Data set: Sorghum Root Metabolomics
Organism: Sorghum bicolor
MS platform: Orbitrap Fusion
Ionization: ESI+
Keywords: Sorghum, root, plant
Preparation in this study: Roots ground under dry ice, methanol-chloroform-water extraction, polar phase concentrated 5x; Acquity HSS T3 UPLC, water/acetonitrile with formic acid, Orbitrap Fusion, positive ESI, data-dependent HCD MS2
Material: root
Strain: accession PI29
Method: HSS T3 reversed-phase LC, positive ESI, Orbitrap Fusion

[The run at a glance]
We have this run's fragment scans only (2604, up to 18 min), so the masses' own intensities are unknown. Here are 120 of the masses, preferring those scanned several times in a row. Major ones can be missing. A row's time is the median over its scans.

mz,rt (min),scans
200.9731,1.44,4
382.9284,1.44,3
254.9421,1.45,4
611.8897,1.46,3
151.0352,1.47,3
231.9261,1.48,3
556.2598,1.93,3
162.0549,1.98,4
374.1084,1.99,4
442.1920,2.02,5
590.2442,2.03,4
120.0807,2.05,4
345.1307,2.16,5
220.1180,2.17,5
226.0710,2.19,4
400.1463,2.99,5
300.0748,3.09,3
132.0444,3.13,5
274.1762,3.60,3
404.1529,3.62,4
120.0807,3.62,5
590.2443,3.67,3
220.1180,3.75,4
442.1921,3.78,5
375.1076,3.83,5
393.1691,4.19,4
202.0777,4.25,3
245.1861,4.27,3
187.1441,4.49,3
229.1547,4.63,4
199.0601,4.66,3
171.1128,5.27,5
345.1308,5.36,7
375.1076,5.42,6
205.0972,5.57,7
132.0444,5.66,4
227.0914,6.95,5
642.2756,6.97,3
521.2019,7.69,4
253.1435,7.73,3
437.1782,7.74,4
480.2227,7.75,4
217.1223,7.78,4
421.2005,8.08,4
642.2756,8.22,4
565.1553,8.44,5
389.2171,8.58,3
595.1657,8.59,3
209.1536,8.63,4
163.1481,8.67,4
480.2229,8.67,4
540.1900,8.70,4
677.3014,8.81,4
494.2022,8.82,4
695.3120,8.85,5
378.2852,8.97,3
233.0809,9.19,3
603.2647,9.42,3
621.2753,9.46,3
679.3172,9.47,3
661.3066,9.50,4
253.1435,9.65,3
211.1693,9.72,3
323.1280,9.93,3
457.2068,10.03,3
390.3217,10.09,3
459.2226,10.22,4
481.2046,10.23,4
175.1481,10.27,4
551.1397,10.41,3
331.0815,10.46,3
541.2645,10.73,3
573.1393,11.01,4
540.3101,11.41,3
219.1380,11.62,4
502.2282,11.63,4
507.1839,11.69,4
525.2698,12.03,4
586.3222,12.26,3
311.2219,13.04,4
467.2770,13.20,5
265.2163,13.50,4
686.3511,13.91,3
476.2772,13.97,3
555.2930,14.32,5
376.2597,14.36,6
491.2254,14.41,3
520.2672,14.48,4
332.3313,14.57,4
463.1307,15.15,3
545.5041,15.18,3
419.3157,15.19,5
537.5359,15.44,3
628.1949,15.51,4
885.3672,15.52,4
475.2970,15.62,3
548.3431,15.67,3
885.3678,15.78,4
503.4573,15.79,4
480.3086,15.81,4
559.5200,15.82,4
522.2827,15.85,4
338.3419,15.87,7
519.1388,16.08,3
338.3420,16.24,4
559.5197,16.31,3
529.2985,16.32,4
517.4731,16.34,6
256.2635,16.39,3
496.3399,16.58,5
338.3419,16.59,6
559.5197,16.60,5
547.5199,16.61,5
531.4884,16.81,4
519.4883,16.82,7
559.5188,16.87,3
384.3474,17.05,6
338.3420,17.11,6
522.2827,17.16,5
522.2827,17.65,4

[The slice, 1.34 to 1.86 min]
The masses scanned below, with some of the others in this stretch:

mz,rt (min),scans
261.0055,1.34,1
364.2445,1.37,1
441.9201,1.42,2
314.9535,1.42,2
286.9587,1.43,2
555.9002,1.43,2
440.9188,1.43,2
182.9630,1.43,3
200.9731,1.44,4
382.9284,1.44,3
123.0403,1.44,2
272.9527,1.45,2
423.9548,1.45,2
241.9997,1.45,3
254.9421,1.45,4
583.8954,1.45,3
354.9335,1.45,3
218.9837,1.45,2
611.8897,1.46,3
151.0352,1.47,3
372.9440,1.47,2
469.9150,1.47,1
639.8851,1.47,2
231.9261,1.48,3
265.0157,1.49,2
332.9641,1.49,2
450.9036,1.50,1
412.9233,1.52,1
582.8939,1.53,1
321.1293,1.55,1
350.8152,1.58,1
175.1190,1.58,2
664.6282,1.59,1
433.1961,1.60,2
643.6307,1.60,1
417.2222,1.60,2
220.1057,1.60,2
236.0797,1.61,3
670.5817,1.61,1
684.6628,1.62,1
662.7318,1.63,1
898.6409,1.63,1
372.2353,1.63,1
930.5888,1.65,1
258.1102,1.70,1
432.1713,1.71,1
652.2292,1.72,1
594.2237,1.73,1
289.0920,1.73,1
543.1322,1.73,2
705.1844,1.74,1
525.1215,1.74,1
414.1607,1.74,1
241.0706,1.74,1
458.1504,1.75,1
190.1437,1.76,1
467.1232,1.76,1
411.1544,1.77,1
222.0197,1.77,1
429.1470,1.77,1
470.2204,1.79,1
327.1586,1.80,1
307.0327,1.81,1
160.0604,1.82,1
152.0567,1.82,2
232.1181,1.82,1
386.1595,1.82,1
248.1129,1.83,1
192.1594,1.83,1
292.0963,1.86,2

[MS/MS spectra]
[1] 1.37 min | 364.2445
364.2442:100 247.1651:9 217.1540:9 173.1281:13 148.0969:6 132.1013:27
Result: Candidate ion formulas, none certain: C16H34N3O6+, score 0.17. Low-mass fragments fit 173.1281 C8H17N2O2+, 132.1013 C6H14NO2+.

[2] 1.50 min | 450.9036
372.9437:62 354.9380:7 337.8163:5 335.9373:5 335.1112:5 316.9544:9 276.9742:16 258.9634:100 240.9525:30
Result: Likely inorganic or metal-containing ion. Estimated probability 0.80.

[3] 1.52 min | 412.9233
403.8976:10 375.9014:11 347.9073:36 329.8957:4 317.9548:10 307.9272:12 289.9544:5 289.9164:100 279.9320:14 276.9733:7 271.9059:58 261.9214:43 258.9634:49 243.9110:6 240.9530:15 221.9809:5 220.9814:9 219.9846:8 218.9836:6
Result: Likely inorganic or metal-containing ion. Estimated probability 0.80.

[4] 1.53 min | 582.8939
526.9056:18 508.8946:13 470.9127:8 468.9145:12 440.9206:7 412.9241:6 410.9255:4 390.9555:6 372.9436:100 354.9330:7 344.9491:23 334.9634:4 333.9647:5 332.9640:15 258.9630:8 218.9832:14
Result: Likely inorganic or metal-containing ion. Estimated probability 0.80.

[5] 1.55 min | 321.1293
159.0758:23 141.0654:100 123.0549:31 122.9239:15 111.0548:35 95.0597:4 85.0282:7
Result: Likely formula C12H20N2O8 ([M+H]+, ion C12H21N2O8+). Estimated probability 0.98.
Peak assignments:
- m/z 85.0282 C4H5O2+
- m/z 95.0597 C5H7N2+
- m/z 111.0548 C5H7N2O+
- m/z 123.0549 C6H7N2O+ (loss of C6H14O7)
- m/z 141.0654 C6H9N2O2+ (loss of C6H12O6)
- m/z 159.0758 C6H11N2O3+ (loss of C6H10O5)

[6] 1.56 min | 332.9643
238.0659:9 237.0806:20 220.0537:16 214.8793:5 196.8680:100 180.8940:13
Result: Likely inorganic or metal-containing ion. This scan alone may not settle the call. Estimated probability 0.78.

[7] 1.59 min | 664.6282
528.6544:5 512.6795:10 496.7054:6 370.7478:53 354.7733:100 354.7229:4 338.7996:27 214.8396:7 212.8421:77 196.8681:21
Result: Likely inorganic or metal-containing ion. Estimated probability 0.80.

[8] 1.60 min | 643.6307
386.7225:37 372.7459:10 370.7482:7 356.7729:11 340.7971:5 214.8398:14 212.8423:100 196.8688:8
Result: Likely inorganic or metal-containing ion. Estimated probability 0.65.

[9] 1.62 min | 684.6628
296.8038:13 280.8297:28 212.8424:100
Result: Likely inorganic or metal-containing ion. Estimated probability 0.65.

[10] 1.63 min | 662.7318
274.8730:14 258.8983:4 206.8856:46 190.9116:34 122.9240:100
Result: Likely inorganic or metal-containing ion. Estimated probability 0.80.

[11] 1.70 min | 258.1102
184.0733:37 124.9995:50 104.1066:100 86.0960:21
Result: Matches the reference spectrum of Glycero-3-phosphocholine. Formula C8H20NO6P, ion [M+H]+, structure C[N+](C)(C)CCOP(=O)([O-])OCC(O)CO. Belongs to Lipids and lipid-like molecules > Glycerophospholipids.
Peak assignments:
- m/z 86.0960 C5H12N+ (loss of C3H9O6P)
- m/z 104.1066 C5H14NO+ (loss of C3H7O5P)
- m/z 124.9995 C2H6O4P+ (loss of C6H15NO2)
- m/z 184.0733 C5H15NO4P+ (loss of C3H6O2)

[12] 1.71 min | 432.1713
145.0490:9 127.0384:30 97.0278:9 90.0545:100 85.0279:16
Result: Composition C15H30NO13+; not identified further. This ion alone may not settle the call. Estimated probability 0.95.
Peak assignments:
- m/z 85.0279 C4H5O2+
- m/z 90.0545 C3H8NO2+
- m/z 97.0278 C5H5O2+
- m/z 127.0384 C6H7O3+
- m/z 145.0490 C6H9O4+

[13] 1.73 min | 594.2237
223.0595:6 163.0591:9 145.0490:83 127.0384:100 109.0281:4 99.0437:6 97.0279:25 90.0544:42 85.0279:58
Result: Composition C21H40NO18+; not identified further. Estimated probability 0.93. Class: Organooxygen compounds.
Peak assignments:
- m/z 85.0279 C4H5O2+
- m/z 97.0279 C5H5O2+
- m/z 99.0437 C5H7O2+
- m/z 109.0281 C6H5O2+
- m/z 127.0384 C6H7O3+
- m/z 145.0490 C6H9O4+
- m/z 163.0591 C6H11O5+
- m/z 223.0595 C11H11O5+

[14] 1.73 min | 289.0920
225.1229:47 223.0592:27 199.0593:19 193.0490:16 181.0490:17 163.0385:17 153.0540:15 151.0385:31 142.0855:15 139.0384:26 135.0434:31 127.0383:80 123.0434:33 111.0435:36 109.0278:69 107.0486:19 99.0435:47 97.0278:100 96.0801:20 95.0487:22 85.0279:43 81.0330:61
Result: Composition C12H17O8+; not identified further. Estimated probability 0.99.
Peak assignments:
- m/z 81.0330 C5H5O+
- m/z 85.0279 C4H5O2+
- m/z 95.0487 C6H7O+ (loss of C6H10O7)
- m/z 97.0278 C5H5O2+ (loss of C7H12O6)
- m/z 99.0435 C5H7O2+ (loss of C7H10O6)
- m/z 107.0486 C7H7O+ (loss of C5H10O7)
- m/z 109.0278 C6H5O2+ (loss of C6H12O6)
- m/z 111.0435 C6H7O2+ (loss of C6H10O6)
- m/z 123.0434 C7H7O2+ (loss of C5H10O6)
- m/z 127.0383 C6H7O3+ (loss of C6H10O5)
- m/z 135.0434 C8H7O2+ (loss of C4H10O6)
- m/z 139.0384 C7H7O3+ (loss of C5H10O5)
- m/z 151.0385 C8H7O3+ (loss of C4H10O5)
- m/z 153.0540 C8H9O3+ (loss of C4H8O5)
- m/z 163.0385 C9H7O3+
- m/z 181.0490 C9H9O4+ (loss of C3H8O4)
- m/z 193.0490 C10H9O4+
- m/z 199.0593 C9H11O5+ (loss of C3H6O3)
- m/z 223.0592 C11H11O5+

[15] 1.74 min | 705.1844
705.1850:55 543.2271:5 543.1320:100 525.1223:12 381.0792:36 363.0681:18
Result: Likely formula C27H38O20 ([M+Na]+, ion C27H38NaO20+). Estimated probability 0.96.
Peak assignments:
- m/z 363.0681 C15H16NaO9+
- m/z 381.0792 C17H17O10+
- m/z 543.1320 C23H27O15+
- m/z 705.1850 precursor

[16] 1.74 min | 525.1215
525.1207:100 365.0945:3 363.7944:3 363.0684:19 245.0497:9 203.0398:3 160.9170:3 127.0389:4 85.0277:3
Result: Ion formula probably C21H26NaO14+. This ion alone may not settle the call. Estimated probability 0.71.
Peak assignments:
- m/z 85.0277 C4H5O2+
- m/z 127.0389 C6H7O3+
- m/z 245.0497 C6H13O10+
- m/z 363.0684 C15H16NaO9+ (loss of C6H10O5)
- m/z 525.1207 precursor

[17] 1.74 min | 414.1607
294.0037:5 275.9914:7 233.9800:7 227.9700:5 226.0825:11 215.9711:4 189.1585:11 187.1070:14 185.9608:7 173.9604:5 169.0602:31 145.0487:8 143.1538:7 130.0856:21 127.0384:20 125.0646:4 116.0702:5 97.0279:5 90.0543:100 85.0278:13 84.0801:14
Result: Likely formula C15H27NO12 ([M+H]+, ion C15H28NO12+). Estimated probability 0.95.
Peak assignments:
- m/z 84.0801 C5H10N+
- m/z 85.0278 C4H5O2+
- m/z 90.0543 C3H8NO2+
- m/z 97.0279 C5H5O2+
- m/z 116.0702 C5H10NO2+
- m/z 127.0384 C6H7O3+
- m/z 130.0856 C6H12NO2+
- m/z 145.0487 C6H9O4+
- m/z 226.0825 C11H14O5+•

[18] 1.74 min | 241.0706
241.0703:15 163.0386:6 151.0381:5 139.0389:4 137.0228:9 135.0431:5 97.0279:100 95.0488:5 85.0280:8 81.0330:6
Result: Composition C11H13O6+; not identified further. Estimated probability 0.99.
Peak assignments:
- m/z 81.0330 C5H5O+ (loss of C6H8O5)
- m/z 85.0280 C4H5O2+ (loss of C7H8O4)
- m/z 95.0488 C6H7O+ (loss of C5H6O5)
- m/z 97.0279 C5H5O2+ (loss of C6H8O4)
- m/z 135.0431 C8H7O2+ (loss of C3H6O4)
- m/z 137.0228 C7H5O3+ (loss of C4H8O3)
- m/z 139.0389 C7H7O3+ (loss of C4H6O3)
- m/z 151.0381 C8H7O3+ (loss of C3H6O3)
- m/z 163.0386 C9H7O3+ (loss of C2H6O3)
- m/z 241.0703 precursor

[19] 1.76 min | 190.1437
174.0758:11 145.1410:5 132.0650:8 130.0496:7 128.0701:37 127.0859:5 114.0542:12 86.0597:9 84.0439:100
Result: Composition C9H20NO3+; not identified further. Estimated probability 0.94. Class: Carboxylic acids and derivatives.
Peak assignments:
- m/z 84.0439 C4H6NO+
- m/z 86.0597 C4H8NO+ (loss of C5H12O2)
- m/z 128.0701 C6H10NO2+
- m/z 132.0650 C5H10NO3+ (loss of C4H10)
Structure candidates for C9H19NO3 [M+H]+, most likely first:
- CCCC(C)NC(C(=O)O)C(C)O 0.28
- not listed 0.72

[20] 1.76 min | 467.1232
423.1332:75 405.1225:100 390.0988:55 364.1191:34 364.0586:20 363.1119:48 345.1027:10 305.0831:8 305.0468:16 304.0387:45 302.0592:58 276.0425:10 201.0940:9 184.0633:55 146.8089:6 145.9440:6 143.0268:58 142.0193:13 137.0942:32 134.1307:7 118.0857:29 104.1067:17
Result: Low-mass fragments fit 118.0857 C5H12NO2+, 104.1067 C5H14NO+. Often a marker: 104.1067 (choline); isomers are possible.

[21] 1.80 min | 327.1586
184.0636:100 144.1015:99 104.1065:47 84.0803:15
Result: Candidate ion formulas, none certain: C12H27N2O6S+, score 0.81. If right, neutral C12H26N2O6S, [M+H]+. Under C12H27N2O6S+: fragment formulas: 184.0636 C5H14NO4S+, 144.1015 C7H14NO2+, 104.1065 C5H14NO+, 84.0803 C5H10N+.

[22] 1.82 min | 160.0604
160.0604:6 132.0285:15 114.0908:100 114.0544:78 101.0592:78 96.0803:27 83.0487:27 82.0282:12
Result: Likely formula C6H9NO4 ([M+H]+, ion C6H10NO4+). Estimated probability 1.00. Class: Carboxylic acids and derivatives.
Peak assignments:
- m/z 82.0282 C4H4NO+ (loss of C2H6O3)
- m/z 83.0487 C5H7O+ (loss of CH3NO3)
- m/z 101.0592 C5H9O2+ (loss of CHNO2)
- m/z 114.0544 C5H8NO2+ (loss of CH2O2)
- m/z 132.0285 C4H6NO4+ (loss of C2H4)
- m/z 160.0604 precursor

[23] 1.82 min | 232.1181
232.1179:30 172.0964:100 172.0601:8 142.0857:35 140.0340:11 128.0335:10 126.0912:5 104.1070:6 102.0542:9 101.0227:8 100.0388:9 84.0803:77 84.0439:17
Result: Likely formula C10H17NO5 ([M+H]+, ion C10H18NO5+). Estimated probability 0.83.
Peak assignments:
- m/z 84.0439 C4H6NO+ (loss of C6H12O4)
- m/z 84.0803 C5H10N+ (loss of C5H8O5)
- m/z 100.0388 C4H6NO2+ (loss of C6H12O3)
- m/z 101.0227 C4H5O3+ (loss of C6H13NO2)
- m/z 102.0542 C4H8NO2+ (loss of C6H10O3)
- m/z 104.1070 C5H14NO+ (loss of C5H4O4)
- m/z 126.0912 C7H12NO+ (loss of C3H6O4)
- m/z 128.0335 C5H6NO3+ (loss of C5H12O2)
- m/z 142.0857 C7H12NO2+ (loss of C3H6O3)
- m/z 172.0601 C7H10NO4+ (loss of C3H8O)
- m/z 172.0964 C8H14NO3+ (loss of C2H4O2)
- m/z 232.1179 precursor

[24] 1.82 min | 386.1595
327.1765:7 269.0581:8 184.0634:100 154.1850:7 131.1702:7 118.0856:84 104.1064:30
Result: Low-mass fragments fit 118.0856 C5H12NO2+, 104.1064 C5H14NO+. Often a marker: 104.1064 (choline); isomers are possible.

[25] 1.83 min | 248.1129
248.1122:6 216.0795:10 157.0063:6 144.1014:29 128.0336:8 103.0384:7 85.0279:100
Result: Fragments are those of a acylcarnitine. Mass fits CAR 3:1;O2, C10H17NO6, as [M+H]+.
Peak assignments:
- m/z 85.0279 C4H5O2+ (loss of C6H13NO4)
- m/z 103.0384 C4H7O3+ (loss of C6H11NO3)
- m/z 128.0336 C5H6NO3+ (loss of C5H12O3)
- m/z 144.1014 C7H14NO2+ (loss of C3H4O4)
- m/z 248.1122 precursor

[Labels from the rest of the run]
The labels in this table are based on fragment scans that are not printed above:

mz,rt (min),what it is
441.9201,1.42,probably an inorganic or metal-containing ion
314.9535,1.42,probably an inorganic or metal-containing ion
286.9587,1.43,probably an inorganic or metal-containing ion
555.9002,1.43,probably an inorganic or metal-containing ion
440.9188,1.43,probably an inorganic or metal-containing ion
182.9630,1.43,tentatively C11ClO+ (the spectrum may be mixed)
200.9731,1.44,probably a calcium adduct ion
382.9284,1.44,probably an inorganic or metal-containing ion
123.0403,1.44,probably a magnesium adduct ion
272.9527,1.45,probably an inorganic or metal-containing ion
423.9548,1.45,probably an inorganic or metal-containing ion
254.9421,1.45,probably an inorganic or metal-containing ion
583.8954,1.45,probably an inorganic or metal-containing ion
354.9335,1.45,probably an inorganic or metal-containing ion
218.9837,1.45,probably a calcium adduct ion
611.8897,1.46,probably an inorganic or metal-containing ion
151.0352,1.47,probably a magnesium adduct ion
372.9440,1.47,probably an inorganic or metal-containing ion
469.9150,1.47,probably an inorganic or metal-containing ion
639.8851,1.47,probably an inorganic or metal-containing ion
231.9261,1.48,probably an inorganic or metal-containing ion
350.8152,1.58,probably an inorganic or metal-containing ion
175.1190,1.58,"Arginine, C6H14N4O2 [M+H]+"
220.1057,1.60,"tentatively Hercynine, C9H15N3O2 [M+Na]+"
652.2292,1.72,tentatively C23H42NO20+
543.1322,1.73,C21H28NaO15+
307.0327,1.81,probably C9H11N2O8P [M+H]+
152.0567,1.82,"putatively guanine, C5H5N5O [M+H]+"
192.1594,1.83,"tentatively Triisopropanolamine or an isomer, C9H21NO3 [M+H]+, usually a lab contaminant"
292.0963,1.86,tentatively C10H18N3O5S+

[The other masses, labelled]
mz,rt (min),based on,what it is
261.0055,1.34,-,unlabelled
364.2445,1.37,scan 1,unlabelled
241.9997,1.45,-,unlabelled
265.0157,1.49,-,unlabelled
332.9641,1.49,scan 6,probably an inorganic or metal-containing ion
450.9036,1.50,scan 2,probably an inorganic or metal-containing ion
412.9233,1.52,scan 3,probably an inorganic or metal-containing ion
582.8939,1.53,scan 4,probably an inorganic or metal-containing ion
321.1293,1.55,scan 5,probably C12H20N2O8 [M+H]+
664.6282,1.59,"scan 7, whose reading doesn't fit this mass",unlabelled
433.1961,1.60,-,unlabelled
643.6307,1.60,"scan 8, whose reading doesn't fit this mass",unlabelled
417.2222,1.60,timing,probably [2M+Na]+ of the molecule that gives 220.1057 (tentatively Hercynine)
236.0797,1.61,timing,probably [M+K]+ of the molecule that gives 220.1057 (tentatively Hercynine)
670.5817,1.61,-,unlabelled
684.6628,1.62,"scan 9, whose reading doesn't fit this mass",unlabelled
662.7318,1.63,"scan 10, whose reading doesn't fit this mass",unlabelled
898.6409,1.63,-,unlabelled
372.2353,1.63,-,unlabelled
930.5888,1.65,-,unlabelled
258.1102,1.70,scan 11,"putatively Glycero-3-phosphocholine, C8H20NO6P [M+H]+"
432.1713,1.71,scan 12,probably C15H30NO13+
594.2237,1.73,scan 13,C21H40NO18+
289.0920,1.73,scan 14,C12H17O8+
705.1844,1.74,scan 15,probably C27H38O20 [M+Na]+
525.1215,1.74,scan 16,tentatively C21H26NaO14+
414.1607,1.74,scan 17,probably C15H27NO12 [M+H]+
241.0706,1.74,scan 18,C11H13O6+
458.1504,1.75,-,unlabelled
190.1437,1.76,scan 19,C9H20NO3+
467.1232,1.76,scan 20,unlabelled
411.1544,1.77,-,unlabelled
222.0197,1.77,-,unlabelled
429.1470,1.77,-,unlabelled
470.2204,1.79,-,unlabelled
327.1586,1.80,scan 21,unlabelled
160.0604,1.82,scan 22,probably C6H9NO4 [M+H]+
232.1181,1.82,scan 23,probably C10H17NO5 [M+H]+
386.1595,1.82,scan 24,unlabelled
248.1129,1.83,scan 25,"CAR 3:1;O2, C10H17NO6 [M+H]+"

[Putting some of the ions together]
- At 1.60 min, 3 masses probably come from one molecule, tentatively Hercynine (C9H15N3O2): 220.1057 [M+Na]+, 236.0797 [M+K]+ and 417.2222 [2M+Na]+.